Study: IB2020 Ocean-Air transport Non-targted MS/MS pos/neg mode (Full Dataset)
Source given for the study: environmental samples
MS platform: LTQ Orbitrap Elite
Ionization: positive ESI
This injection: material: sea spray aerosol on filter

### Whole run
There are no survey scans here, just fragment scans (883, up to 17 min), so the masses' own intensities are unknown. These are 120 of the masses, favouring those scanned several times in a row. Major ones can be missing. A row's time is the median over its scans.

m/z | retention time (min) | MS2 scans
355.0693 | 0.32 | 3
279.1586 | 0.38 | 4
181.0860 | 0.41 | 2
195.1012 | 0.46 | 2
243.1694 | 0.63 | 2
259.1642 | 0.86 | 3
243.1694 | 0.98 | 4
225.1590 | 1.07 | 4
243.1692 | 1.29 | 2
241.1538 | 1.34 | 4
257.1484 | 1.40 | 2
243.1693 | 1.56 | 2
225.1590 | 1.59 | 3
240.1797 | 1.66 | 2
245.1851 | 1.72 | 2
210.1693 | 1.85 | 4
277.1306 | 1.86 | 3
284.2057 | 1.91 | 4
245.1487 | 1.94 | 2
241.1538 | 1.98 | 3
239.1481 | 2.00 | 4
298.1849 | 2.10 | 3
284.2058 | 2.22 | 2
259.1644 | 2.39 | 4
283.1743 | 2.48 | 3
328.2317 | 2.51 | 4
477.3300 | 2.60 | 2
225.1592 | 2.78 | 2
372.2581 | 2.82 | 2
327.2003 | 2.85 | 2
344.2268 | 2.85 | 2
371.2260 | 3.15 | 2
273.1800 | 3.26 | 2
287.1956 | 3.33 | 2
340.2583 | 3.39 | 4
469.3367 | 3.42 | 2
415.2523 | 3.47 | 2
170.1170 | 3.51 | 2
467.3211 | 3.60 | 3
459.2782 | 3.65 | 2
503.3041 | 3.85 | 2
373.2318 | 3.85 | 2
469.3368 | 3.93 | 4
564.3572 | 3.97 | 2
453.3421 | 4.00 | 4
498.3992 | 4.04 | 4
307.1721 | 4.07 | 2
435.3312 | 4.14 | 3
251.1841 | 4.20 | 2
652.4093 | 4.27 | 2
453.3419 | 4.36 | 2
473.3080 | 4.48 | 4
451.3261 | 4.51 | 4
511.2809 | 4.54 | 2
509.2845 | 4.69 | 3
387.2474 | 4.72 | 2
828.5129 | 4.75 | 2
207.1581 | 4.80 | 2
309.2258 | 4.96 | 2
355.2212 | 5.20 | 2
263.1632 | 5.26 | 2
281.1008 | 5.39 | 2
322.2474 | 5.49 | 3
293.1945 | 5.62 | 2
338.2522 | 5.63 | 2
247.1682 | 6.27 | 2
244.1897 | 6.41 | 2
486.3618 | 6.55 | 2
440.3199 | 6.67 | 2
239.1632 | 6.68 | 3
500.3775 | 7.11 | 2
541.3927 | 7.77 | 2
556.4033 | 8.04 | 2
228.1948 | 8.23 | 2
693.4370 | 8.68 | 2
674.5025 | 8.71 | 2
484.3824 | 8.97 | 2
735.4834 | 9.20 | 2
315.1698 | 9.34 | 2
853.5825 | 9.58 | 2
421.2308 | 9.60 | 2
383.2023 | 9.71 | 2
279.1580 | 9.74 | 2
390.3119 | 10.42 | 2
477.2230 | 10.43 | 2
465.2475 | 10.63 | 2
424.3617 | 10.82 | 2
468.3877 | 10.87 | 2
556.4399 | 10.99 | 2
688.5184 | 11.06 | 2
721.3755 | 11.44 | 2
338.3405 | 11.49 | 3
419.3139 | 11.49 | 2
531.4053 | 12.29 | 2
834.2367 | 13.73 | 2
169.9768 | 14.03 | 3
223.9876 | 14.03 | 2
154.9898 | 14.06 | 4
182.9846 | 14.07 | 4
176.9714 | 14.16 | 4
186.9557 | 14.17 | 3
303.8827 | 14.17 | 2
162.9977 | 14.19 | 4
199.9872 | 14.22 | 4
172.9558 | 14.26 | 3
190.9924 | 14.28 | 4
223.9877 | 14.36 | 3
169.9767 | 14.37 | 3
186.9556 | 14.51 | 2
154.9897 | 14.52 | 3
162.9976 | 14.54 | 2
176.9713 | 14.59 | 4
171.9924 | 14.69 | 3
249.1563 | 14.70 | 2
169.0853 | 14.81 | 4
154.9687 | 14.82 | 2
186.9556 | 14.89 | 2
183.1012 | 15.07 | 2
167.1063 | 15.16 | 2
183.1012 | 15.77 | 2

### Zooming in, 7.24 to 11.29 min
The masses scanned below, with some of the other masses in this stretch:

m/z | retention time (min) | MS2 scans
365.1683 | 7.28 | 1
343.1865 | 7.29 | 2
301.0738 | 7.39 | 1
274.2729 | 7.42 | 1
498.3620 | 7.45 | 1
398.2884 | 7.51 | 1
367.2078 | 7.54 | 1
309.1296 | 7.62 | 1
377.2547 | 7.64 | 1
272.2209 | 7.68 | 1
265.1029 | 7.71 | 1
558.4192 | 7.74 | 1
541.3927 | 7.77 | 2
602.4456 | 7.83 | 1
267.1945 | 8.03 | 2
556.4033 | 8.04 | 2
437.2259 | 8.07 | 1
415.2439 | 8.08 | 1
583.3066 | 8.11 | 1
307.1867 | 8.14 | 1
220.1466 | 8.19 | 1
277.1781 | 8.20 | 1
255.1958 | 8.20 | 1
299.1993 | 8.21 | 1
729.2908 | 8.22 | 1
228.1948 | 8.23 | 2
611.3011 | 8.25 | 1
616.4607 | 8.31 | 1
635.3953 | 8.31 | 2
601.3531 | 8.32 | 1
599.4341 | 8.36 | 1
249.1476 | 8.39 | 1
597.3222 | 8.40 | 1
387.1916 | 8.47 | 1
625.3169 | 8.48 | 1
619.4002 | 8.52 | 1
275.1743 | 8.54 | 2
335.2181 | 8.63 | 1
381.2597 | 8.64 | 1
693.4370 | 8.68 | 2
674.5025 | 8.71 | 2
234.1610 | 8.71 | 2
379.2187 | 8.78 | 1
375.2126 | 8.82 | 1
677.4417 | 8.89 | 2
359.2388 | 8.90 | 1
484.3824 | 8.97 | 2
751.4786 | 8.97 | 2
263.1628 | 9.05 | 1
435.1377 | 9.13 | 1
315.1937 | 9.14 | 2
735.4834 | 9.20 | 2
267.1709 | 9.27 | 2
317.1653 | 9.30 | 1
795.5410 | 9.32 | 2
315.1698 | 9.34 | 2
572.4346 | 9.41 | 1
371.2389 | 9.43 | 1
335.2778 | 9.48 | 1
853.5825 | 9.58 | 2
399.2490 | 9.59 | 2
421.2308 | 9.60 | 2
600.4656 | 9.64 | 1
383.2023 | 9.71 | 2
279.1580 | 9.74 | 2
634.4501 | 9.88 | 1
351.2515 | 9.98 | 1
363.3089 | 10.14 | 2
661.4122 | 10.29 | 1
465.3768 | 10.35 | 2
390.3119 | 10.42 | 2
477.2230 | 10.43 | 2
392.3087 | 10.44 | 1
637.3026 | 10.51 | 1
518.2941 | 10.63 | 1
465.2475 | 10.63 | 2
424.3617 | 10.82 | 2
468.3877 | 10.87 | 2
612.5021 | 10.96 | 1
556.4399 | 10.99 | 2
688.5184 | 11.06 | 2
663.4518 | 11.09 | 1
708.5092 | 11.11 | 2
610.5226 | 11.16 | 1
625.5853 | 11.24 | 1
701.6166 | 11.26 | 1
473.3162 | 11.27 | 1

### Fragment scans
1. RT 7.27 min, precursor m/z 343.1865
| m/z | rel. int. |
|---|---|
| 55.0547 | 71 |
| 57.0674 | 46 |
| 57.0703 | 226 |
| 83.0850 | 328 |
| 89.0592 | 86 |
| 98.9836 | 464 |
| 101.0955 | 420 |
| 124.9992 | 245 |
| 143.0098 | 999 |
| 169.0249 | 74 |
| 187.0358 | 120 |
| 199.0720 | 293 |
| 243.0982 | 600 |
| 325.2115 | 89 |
Tentatively bis(2-butoxyethyl) 2-hydroxyethyl phosphate, CCCCOCCOP(=O)(OCCO)OCCOCCCC or a related isomer (C14H31O7P, [M+H]+). (p = 0.52).
Structure candidates for C14H31O7P [M+H]+, most likely first:
- bis(2-butoxyethyl) 2-hydroxyethyl phosphate, CCCCOCCOP(=O)(OCCO)OCCOCCCC 0.39
- CCCCOCCOCCOP(=O)(O)OCCOCCCC (in silico) 0.04
- not listed 0.57
Peaks:
- 243.0982 C8H20O6P+
- 199.0720 C6H16O5P+
- 187.0358 C4H12O6P+
- 169.0249 C4H10O5P+
- 143.0098 C2H8O5P+
- 124.9992 C2H6O4P+
- 101.0955 C6H13O+
- 98.9836 H4O4P+
- 89.0592 C4H9O2+
- 83.0850 C6H11+
- 57.0703 C4H9+
- 55.0547 C4H7+

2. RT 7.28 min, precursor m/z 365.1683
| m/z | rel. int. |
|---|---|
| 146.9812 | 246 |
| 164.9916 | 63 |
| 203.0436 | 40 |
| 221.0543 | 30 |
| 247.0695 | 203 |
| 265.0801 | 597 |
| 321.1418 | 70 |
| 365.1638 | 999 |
Elutes with scan 1, and the two masses fit one molecule, C14H31O7P, as [M+H]+ there and [M+Na]+ here. Going by this scan only: Ranked ion formulas (unconfirmed): C14H31NaO7P+ 0.26.

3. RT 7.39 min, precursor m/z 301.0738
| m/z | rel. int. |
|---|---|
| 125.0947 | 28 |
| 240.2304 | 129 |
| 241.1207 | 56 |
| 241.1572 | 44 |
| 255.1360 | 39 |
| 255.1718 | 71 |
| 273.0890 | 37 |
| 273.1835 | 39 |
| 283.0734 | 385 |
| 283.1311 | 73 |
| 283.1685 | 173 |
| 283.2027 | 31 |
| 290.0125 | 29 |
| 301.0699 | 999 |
Unassigned.

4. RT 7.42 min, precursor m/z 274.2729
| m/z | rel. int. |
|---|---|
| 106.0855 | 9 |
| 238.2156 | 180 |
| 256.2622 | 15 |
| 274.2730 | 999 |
Best ion formula, uncertain: C16H36NO2+.

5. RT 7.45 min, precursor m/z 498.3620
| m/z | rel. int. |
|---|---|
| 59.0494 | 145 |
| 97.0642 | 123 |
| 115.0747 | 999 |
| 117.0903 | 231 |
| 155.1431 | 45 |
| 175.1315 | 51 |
C24H52NO9+; most likely C24H48O9 as [M+NH4]+. No structure assigned. (p = 0.84).
Peaks:
- 175.1315 C9H19O3+
- 155.1431 C10H19O+
- 117.0903 C6H13O2+
- 115.0747 C6H11O2+
- 97.0642 C6H9O+
- 59.0494 C3H7O+

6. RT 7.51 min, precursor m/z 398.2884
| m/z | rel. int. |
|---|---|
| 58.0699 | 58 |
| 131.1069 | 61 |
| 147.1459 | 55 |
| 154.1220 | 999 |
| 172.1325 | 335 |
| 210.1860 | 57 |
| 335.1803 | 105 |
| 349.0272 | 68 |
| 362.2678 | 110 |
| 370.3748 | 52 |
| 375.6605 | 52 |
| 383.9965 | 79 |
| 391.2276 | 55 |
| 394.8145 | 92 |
Best ion formula, uncertain: C22H40NO5+. (p = 0.59).
Peaks:
- 362.2678 C22H36NO3+ loss of 2 H2O
- 172.1325 C9H18NO2+
- 154.1220 C9H16NO+
- 131.1069 C7H15O2+

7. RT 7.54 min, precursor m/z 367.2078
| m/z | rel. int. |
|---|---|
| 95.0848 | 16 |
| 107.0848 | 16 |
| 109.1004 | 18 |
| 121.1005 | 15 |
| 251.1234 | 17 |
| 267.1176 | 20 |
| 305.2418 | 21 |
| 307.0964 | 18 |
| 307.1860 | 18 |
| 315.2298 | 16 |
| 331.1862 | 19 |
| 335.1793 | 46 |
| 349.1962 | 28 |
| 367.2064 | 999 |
Best ion formula, uncertain: C18H32NaO6+. (p = 0.59).
Peaks:
- 367.2064 C18H32NaO6+ precursor
- 349.1962 C18H30NaO5+ loss of H2O
- 307.1860 C16H28NaO4+ loss of C2H4O2
- 251.1234 C12H20NaO4+
- 121.1005 C9H13+
- 109.1004 C8H13+
- 107.0848 C8H11+
- 95.0848 C7H11+

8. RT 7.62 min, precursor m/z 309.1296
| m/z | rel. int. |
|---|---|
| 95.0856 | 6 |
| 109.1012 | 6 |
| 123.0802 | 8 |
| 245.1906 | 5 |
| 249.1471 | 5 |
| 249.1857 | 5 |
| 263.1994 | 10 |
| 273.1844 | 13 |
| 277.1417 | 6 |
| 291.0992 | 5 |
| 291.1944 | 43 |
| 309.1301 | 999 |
Best ion formula, uncertain: C14H22NaO6+. Another ion of the same compound would help confirm this.

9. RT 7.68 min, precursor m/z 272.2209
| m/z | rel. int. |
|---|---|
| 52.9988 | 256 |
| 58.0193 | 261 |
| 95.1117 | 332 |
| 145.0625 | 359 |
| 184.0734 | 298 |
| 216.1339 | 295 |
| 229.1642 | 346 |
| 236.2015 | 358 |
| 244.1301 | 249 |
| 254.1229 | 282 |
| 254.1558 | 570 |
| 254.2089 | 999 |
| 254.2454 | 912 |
Ion formula C15H30NO3+; adduct and structure open.

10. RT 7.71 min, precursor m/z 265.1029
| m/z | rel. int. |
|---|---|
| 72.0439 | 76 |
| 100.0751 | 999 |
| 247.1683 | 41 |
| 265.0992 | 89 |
Small ions: 100.0751 C5H10NO+, 72.0439 C3H6NO+.

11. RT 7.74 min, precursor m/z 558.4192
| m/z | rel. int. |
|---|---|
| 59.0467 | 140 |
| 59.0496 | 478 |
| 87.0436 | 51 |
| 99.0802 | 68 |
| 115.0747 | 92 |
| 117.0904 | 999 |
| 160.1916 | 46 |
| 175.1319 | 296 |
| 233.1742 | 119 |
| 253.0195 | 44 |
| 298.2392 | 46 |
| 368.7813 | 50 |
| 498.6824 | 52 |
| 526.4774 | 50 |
Tentatively PPG (9), CC(O)COC(C)COC(C)COC(C)COC(C)COC(C)COC(C)COC(C)COC(C)CO (C27H56O10, [M+NH4]+). (p = 0.69).
Structure candidates for C27H56O10 [M+NH4]+, most likely first:
- PPG (9), CC(O)COC(C)COC(C)COC(C)COC(C)COC(C)COC(C)COC(C)COC(C)CO 0.69
- not listed 0.31
Peaks:
- 233.1742 C12H25O4+
- 175.1319 C9H19O3+
- 117.0904 C6H13O2+
- 115.0747 C6H11O2+
- 99.0802 C6H11O+
- 87.0436 C4H7O2+
- 59.0496 C3H7O+

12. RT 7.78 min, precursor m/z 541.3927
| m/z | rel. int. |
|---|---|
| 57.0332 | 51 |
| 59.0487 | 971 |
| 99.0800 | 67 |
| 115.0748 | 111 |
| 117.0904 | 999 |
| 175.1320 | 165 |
Comes out with scan 11, and the two masses fit one molecule, C27H56O10, as [M+NH4]+ there and [M+H]+ here. Level 2: PPG (9) | C27H56O10 | [M+H]+ | C(C)(COC(C)COC(C)COC(C)COC(C)CO)OCC(C)OCC(C)OCC(C)OCC(C)O.
Peaks:
- 175.1320 C9H19O3+
- 117.0904 C6H13O2+
- 115.0748 C6H11O2+
- 99.0800 C6H11O+
- 59.0487 C3H7O+
- 57.0332 C3H5O+

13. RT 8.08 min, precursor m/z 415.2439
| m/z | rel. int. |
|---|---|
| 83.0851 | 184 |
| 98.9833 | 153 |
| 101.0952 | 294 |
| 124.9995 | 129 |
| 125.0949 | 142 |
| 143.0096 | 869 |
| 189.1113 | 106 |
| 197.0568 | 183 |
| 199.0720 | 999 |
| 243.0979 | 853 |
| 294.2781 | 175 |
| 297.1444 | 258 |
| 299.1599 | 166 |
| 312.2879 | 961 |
C18H40O8P+; most likely C18H39O8P as [M+H]+. No structure assigned. (p = 0.98). Likely class: Organic phosphoric acids and derivatives.
Structure candidates for C18H39O8P [M+H]+, most likely first:
- bis(2-butoxyethyl) 2-(3-hydroxybutoxy)ethyl phosphate, CCCCOCCOP(=O)(OCCOCCCC)OCCOCCC(C)O 0.24
- bis(2-butoxyethyl) 2-(4-hydroxybutoxy)ethyl phosphate, CCCCOCCOP(=O)(OCCOCCCC)OCCOCCCCO 0.10
- bis(2-butoxyethyl) 2-(2-hydroxybutoxy)ethyl phosphate, CCCCOCCOP(=O)(OCCOCCCC)OCCOCC(O)CC (in silico) 0.05
- not listed 0.61
Peaks:
- 299.1599 C12H28O6P+
- 297.1444 C12H26O6P+
- 243.0979 C8H20O6P+
- 199.0720 C6H16O5P+
- 197.0568 C6H14O5P+
- 189.1113 C9H17O4+
- 143.0096 C2H8O5P+
- 125.0949 C8H13O+
- 124.9995 C2H6O4P+
- 101.0952 C6H13O+
- 98.9833 H4O4P+
- 83.0851 C6H11+

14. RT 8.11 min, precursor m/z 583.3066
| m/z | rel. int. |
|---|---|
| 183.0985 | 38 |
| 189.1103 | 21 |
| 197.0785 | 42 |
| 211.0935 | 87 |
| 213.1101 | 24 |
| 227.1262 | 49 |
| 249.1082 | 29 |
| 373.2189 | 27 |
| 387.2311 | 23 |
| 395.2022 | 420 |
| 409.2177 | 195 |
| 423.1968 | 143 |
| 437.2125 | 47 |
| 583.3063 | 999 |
Best ion formula, uncertain: C28H48NaO11+.
Peaks:
- 583.3063 C28H48NaO11+ precursor
- 437.2125 C21H34NaO8+
- 423.1968 C20H32NaO8+
- 409.2177 C20H34NaO7+
- 395.2022 C19H32NaO7+
- 373.2189 C17H34NaO7+
- 249.1082 C12H18NaO4+
- 227.1262 C12H19O4+
- 211.0935 C9H16NaO4+
- 189.1103 C9H17O4+
- 183.0985 C8H16NaO3+

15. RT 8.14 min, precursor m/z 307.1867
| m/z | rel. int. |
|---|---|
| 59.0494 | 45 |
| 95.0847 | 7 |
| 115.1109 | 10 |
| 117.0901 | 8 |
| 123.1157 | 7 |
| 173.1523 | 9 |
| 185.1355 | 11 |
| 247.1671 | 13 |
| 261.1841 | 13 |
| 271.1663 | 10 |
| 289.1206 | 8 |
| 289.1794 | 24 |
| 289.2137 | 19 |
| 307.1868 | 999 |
Best ion formula, uncertain: C16H28NaO4+. (p = 0.51).
Peaks:
- 307.1868 C16H28NaO4+ precursor
- 247.1671 C16H23O2+
- 173.1523 C10H21O2+
- 123.1157 C9H15+
- 117.0901 C6H13O2+
- 115.1109 C7H15O+
- 95.0847 C7H11+
- 59.0494 C3H7O+

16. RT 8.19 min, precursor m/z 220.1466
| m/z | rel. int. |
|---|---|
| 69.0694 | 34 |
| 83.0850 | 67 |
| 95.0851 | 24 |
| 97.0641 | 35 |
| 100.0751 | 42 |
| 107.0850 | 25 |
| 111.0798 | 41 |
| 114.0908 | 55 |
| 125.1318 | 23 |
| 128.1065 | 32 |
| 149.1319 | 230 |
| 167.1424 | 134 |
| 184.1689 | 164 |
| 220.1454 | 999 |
Neutral losses: HCl to 184.1689. Small ions: 167.1424 C11H19O+, 149.1319 C11H17+, 128.1065 C7H14NO+, 125.1318 C9H17+, 114.0908 C6H12NO+, 100.0751 C5H10NO+, 83.0850 C6H11+, 69.0694 C5H9+.

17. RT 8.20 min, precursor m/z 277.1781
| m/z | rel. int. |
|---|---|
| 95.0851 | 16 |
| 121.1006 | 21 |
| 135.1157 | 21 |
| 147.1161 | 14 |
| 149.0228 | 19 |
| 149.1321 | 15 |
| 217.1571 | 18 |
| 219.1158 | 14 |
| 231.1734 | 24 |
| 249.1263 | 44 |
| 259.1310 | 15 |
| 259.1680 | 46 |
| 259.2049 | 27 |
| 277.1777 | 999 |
Best ion formula, uncertain: C17H25O3+. Possibly formed in the source. (p = 0.71).
Peaks:
- 277.1777 C17H25O3+ precursor
- 259.1680 C17H23O2+ loss of H2O
- 231.1734 C16H23O+ loss of CH2O2
- 217.1571 C15H21O+ loss of C2H4O2
- 149.1321 C11H17+
- 149.0228 C8H5O3+
- 147.1161 C11H15+
- 135.1157 C10H15+
- 121.1006 C9H13+
- 95.0851 C7H11+

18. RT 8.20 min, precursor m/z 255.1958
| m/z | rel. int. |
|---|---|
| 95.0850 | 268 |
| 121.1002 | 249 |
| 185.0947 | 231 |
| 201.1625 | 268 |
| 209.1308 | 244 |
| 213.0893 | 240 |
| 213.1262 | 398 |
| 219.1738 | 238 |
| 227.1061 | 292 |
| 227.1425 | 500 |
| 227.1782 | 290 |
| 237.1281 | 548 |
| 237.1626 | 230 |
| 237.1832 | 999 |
Neutral losses: 2 H2O to 219.1738. Small ions: 121.1002 C9H13+, 95.0850 C7H11+.

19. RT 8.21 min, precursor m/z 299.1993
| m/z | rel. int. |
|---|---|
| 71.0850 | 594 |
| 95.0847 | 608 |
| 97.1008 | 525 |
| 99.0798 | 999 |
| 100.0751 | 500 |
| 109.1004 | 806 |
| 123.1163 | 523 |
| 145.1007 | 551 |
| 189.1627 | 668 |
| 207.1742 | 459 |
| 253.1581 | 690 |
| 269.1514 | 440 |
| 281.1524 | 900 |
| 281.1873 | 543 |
Neutral losses: C2H6O to 253.1581. Small ions: 145.1007 C11H13+, 123.1163 C9H15+, 109.1004 C8H13+, 99.0798 C6H11O+, 97.1008 C7H13+, 95.0847 C7H11+, 71.0850 C5H11+.

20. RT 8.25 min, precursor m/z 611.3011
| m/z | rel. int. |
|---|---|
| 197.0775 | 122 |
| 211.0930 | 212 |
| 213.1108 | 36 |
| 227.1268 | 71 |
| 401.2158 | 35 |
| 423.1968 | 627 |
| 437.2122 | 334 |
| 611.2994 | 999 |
Best ion formula, uncertain: C29H48NaO12+.
Peaks:
- 611.2994 C29H48NaO12+ precursor
- 437.2122 C21H34NaO8+
- 423.1968 C20H32NaO8+
- 401.2158 C20H33O8+
- 227.1268 C12H19O4+
- 213.1108 C11H17O4+
- 211.0930 C9H16NaO4+
- 197.0775 C8H14NaO4+

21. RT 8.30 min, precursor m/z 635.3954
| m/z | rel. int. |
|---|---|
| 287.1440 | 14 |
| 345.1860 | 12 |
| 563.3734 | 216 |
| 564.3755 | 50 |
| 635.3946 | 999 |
C30H60NaO12+; most likely C30H60O12 as [M+Na]+. No structure assigned. Another ion of the same compound would help confirm this. (p = 0.76).
Peaks:
- 635.3946 C30H60NaO12+ precursor
- 563.3734 C27H56NaO10+ loss of C3H4O2
- 345.1860 C15H30NaO7+

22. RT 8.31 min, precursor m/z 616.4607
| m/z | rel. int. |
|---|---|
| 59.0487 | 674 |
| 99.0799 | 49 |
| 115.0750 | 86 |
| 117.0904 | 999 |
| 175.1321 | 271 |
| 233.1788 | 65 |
[M+NH4]+ of C30H62O11, probably PPG (10), CC(O)COC(C)COC(C)COC(C)COC(C)COC(C)COC(C)COC(C)COC(C)COC(C)CO. (p = 0.81).
Structure candidates for C30H62O11 [M+NH4]+, most likely first:
- PPG (10), CC(O)COC(C)COC(C)COC(C)COC(C)COC(C)COC(C)COC(C)COC(C)COC(C)CO 0.81
- CC(O)COC(C)COC(C)COC(C)COC(C)COCC(C)OCC(C)OCC(C)OCC(C)OCC(C)O 0.06
- not listed 0.13
Peaks:
- 175.1321 C9H19O3+
- 117.0904 C6H13O2+
- 115.0750 C6H11O2+
- 99.0799 C6H11O+
- 59.0487 C3H7O+

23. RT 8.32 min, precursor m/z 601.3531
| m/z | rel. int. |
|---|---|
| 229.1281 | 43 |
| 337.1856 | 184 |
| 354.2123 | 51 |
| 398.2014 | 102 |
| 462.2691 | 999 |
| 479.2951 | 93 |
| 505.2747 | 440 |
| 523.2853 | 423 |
Not annotated.

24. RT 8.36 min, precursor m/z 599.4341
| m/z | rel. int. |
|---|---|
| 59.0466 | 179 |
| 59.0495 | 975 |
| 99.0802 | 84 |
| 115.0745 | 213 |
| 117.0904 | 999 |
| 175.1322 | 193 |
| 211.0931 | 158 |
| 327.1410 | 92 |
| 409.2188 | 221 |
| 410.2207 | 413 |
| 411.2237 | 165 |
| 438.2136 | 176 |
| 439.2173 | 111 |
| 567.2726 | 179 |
Tentatively PPG (10), CC(O)COC(C)COC(C)COC(C)COC(C)COC(C)COC(C)COC(C)COC(C)COC(C)CO (C30H62O11, [M+H]+). (p = 0.56). Likely class: Organooxygen compounds. This scan alone may not settle the call.
Structure candidates for C30H62O11 [M+H]+, most likely first:
- PPG (10), CC(O)COC(C)COC(C)COC(C)COC(C)COC(C)COC(C)COC(C)COC(C)COC(C)CO 0.56
- CC(O)COC(C)COC(C)COC(C)COC(C)COCC(C)OCC(C)OCC(C)OCC(C)OCC(C)O 0.14
- not listed 0.30
Peaks:
- 175.1322 C9H19O3+
- 117.0904 C6H13O2+
- 115.0745 C6H11O2+
- 99.0802 C6H11O+
- 59.0495 C3H7O+

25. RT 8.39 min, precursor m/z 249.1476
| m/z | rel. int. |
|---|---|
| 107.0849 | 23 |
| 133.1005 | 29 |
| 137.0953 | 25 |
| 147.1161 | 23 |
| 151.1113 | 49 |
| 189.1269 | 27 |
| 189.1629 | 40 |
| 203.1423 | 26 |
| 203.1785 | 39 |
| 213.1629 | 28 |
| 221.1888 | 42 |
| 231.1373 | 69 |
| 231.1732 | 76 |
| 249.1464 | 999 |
C15H21O3+; most likely C15H20O3 as [M+H]+. No structure assigned. (p = 0.89).
Peaks:
- 249.1464 C15H21O3+ precursor
- 231.1373 C15H19O2+ loss of H2O
- 203.1423 C14H19O+ loss of CH2O2
- 189.1269 C13H17O+ loss of C2H4O2
- 151.1113 C10H15O+ loss of C5H6O2
- 147.1161 C11H15+
- 137.0953 C9H13O+
- 133.1005 C10H13+
- 107.0849 C8H11+

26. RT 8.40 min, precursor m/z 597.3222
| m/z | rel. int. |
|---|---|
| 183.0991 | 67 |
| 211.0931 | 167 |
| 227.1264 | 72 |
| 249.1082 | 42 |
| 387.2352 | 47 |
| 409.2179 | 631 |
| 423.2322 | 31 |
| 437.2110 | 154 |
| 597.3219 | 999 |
Best ion formula, uncertain: C29H50NaO11+.
Peaks:
- 597.3219 C29H50NaO11+ precursor
- 437.2110 C21H34NaO8+
- 423.2322 C21H36NaO7+
- 409.2179 C20H34NaO7+
- 387.2352 C20H35O7+
- 249.1082 C12H18NaO4+
- 227.1264 C12H19O4+
- 211.0931 C9H16NaO4+
- 183.0991 C8H16NaO3+

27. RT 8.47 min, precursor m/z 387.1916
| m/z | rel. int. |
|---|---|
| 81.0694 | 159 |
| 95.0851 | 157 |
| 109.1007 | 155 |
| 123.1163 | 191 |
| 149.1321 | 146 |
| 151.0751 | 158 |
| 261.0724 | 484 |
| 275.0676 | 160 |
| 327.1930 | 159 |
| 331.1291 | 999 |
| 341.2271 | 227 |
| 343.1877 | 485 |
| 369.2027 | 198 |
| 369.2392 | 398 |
Neutral losses: C4H8 to 331.1291. Small ions: 151.0751 C9H11O2+, 149.1321 C11H17+, 123.1163 C9H15+, 109.1007 C8H13+, 95.0851 C7H11+, 81.0694 C6H9+.

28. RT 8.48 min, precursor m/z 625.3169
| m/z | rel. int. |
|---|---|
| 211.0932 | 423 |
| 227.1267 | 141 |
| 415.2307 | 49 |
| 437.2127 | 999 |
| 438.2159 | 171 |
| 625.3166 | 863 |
Best ion formula, uncertain: C30H50NaO12+.
Peaks:
- 625.3166 C30H50NaO12+ precursor
- 437.2127 C21H34NaO8+
- 415.2307 C21H35O8+
- 227.1267 C12H19O4+
- 211.0932 C9H16NaO4+

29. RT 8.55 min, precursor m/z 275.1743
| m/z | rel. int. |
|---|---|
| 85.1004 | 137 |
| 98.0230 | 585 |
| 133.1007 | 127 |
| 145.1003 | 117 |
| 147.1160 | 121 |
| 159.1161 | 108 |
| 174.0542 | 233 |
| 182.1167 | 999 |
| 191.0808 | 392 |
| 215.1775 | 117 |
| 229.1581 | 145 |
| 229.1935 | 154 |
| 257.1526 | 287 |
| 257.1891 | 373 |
C16H23N2O2+; most likely C16H22N2O2 as [M+H]+. No structure assigned. This scan alone may not settle the call. (p = 0.90).
Peaks:
- 191.0808 C10H11N2O2+ loss of C6H12
- 182.1167 C10H16NO2+ loss of C6H7N
- 174.0542 C10H8NO2+
- 159.1161 C12H15+
- 147.1160 C11H15+
- 145.1003 C11H13+
- 133.1007 C10H13+
- 98.0230 C4H4NO2+
- 85.1004 C6H13+

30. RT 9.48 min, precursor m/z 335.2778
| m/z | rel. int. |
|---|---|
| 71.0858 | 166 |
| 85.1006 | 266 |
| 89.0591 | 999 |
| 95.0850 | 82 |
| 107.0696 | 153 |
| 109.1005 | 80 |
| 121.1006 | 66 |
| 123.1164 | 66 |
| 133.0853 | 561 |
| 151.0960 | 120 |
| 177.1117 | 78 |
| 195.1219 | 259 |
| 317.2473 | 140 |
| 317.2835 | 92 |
C18H39O5+; most likely C18H38O5 as [M+H]+. No structure assigned. (p = 0.95).
Peaks:
- 195.1219 C8H19O5+
- 151.0960 C6H15O4+
- 123.1164 C9H15+
- 121.1006 C9H13+
- 109.1005 C8H13+
- 107.0696 C4H11O3+
- 95.0850 C7H11+
- 85.1006 C6H13+
- 71.0858 C5H11+

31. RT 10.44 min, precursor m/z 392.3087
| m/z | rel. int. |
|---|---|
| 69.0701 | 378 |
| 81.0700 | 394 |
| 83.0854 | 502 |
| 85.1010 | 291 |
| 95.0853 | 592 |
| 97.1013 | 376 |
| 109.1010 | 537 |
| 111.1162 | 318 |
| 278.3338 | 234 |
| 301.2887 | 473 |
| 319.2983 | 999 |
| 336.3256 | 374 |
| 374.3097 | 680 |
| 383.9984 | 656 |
Small ions: 111.1162 C8H15+, 109.1010 C8H13+, 95.0853 C7H11+, 85.1010 C6H13+, 83.0854 C6H11+, 81.0700 C6H9+, 69.0701 C5H9+.

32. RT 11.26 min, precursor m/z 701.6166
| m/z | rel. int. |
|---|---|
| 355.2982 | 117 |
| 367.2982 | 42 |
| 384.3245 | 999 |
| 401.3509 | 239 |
Tentatively CCCCCCC(O)CCCCCCCCCCC(=O)NCc1cccc(CNC(=O)CCCCCCCCCCC(O)CCCCCC)c1 or a related isomer (C44H80N2O4, [M+H]+). (p = 0.53).
Peaks:
- 401.3509 C26H45N2O+
- 384.3245 C26H42NO+
- 367.2982 C26H39O+
- 355.2982 C25H39O+

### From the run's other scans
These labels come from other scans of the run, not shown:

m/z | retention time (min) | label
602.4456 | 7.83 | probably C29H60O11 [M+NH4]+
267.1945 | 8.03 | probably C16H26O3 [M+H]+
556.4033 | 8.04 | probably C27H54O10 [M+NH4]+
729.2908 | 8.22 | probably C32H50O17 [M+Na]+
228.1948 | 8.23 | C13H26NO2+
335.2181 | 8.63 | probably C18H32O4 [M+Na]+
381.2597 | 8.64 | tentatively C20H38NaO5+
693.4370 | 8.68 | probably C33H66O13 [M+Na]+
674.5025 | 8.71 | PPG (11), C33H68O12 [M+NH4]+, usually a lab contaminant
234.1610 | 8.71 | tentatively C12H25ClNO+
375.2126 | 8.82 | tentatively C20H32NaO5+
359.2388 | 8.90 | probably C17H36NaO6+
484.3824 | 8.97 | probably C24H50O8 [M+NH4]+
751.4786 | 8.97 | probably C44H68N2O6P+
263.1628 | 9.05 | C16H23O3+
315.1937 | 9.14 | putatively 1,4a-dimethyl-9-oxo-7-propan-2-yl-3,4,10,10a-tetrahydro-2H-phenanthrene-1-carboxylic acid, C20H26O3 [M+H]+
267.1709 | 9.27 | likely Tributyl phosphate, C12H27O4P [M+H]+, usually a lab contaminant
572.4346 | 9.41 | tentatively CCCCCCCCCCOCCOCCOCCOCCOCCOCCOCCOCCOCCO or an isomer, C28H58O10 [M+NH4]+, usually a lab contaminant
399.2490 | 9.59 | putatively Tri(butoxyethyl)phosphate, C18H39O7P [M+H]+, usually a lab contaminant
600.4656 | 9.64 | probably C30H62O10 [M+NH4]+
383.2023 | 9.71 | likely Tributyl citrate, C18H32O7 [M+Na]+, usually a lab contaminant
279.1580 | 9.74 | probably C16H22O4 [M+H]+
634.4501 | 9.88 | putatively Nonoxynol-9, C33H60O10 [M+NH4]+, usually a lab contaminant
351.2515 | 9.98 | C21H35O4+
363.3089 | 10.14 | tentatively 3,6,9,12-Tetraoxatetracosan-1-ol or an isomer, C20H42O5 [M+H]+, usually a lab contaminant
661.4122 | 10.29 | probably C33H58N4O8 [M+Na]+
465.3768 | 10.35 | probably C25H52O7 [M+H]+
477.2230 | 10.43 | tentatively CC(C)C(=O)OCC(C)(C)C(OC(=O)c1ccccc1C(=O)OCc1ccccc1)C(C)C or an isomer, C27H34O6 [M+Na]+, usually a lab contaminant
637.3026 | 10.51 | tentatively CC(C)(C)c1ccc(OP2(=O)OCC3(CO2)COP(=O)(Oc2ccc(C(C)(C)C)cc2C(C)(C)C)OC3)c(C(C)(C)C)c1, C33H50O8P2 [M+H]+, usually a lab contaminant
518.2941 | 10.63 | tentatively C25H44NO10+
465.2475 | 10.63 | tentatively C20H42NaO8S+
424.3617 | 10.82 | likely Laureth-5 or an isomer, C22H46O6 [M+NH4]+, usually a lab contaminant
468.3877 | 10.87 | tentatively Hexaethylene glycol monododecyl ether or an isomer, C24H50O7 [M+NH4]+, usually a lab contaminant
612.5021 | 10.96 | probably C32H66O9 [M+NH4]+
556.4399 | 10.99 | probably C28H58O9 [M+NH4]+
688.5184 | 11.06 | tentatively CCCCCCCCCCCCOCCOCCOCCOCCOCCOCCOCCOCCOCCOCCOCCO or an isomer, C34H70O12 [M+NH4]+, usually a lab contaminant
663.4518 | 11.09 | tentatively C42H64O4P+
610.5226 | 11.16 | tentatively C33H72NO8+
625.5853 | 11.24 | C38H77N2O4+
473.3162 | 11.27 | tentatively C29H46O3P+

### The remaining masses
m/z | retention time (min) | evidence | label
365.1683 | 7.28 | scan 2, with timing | probably [M+Na]+ of the molecule that gives 343.1865 (tentatively bis(2-butoxyethyl) 2-hydroxyethyl phosphate or an isomer), usually a lab contaminant
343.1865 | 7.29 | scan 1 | tentatively bis(2-butoxyethyl) 2-hydroxyethyl phosphate or an isomer, C14H31O7P [M+H]+, usually a lab contaminant
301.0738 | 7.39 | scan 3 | unassigned
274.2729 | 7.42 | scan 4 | tentatively C16H36NO2+
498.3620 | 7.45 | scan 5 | probably C24H48O9 [M+NH4]+
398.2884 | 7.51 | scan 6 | tentatively C22H40NO5+
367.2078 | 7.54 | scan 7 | tentatively C18H32NaO6+
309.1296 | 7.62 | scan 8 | tentatively C14H22NaO6+
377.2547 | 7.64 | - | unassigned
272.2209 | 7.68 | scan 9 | probably C15H30NO3+
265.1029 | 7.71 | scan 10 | unassigned
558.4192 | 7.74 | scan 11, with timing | probably [M+NH4]+ of the molecule that gives 541.3927 (putatively PPG (9)), usually a lab contaminant
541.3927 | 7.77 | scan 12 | putatively PPG (9), C27H56O10 [M+H]+, usually a lab contaminant
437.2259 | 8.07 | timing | probably [M+Na]+ of the molecule that gives 415.2439 (C18H39O8P)
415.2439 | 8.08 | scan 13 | probably C18H39O8P [M+H]+
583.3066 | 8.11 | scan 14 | tentatively C28H48NaO11+
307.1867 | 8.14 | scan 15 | tentatively C16H28NaO4+
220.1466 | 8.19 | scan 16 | unassigned
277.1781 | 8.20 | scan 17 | tentatively C17H25O3+
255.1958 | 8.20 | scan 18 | unassigned
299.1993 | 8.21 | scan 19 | unassigned
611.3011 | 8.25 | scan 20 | tentatively C29H48NaO12+
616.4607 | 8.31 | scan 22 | likely PPG (10), C30H62O11 [M+NH4]+, usually a lab contaminant
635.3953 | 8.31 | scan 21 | probably C30H60O12 [M+Na]+
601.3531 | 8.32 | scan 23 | unassigned
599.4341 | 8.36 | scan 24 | tentatively PPG (10), C30H62O11 [M+H]+, usually a lab contaminant
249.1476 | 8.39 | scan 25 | probably C15H20O3 [M+H]+
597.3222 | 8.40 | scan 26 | tentatively C29H50NaO11+
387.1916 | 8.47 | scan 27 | unassigned
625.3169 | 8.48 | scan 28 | tentatively C30H50NaO12+
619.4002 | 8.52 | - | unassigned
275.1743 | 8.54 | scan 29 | probably C16H22N2O2 [M+H]+
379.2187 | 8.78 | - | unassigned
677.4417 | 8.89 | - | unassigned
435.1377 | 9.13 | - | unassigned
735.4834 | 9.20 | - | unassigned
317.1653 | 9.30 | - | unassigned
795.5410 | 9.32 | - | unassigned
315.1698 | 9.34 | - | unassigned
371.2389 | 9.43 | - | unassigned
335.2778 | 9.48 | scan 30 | probably C18H38O5 [M+H]+
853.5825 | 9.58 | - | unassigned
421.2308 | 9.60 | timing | probably [M+Na]+ of the molecule that gives 399.2490 (putatively Tri(butoxyethyl)phosphate), usually a lab contaminant
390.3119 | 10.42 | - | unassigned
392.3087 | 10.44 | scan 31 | unassigned
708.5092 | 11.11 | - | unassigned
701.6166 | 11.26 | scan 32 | tentatively CCCCCCC(O)CCCCCCCCCCC(=O)NCc1cccc(CNC(=O)CCCCCCCCCCC(O)CCCCCC)c1 or an isomer, C44H80N2O4 [M+H]+, usually a lab contaminant

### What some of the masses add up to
- At 7.29 min, 2 masses probably come from one molecule, tentatively bis(2-butoxyethyl) 2-hydroxyethyl phosphate or an isomer (C14H31O7P), usually a lab contaminant: 343.1865 [M+H]+ and 365.1683 [M+Na]+.
- At 7.77 min, 2 masses probably come from one molecule, putatively PPG (9) (C27H56O10), usually a lab contaminant: 541.3927 [M+H]+ and 558.4192 [M+NH4]+.
- At 8.08 min, 2 masses probably come from one molecule, C18H39O8P: 415.2439 [M+H]+ and 437.2259 [M+Na]+.
- At 9.59 min, 2 masses probably come from one molecule, putatively Tri(butoxyethyl)phosphate (C18H39O7P), usually a lab contaminant: 399.2490 [M+H]+ and 421.2308 [M+Na]+.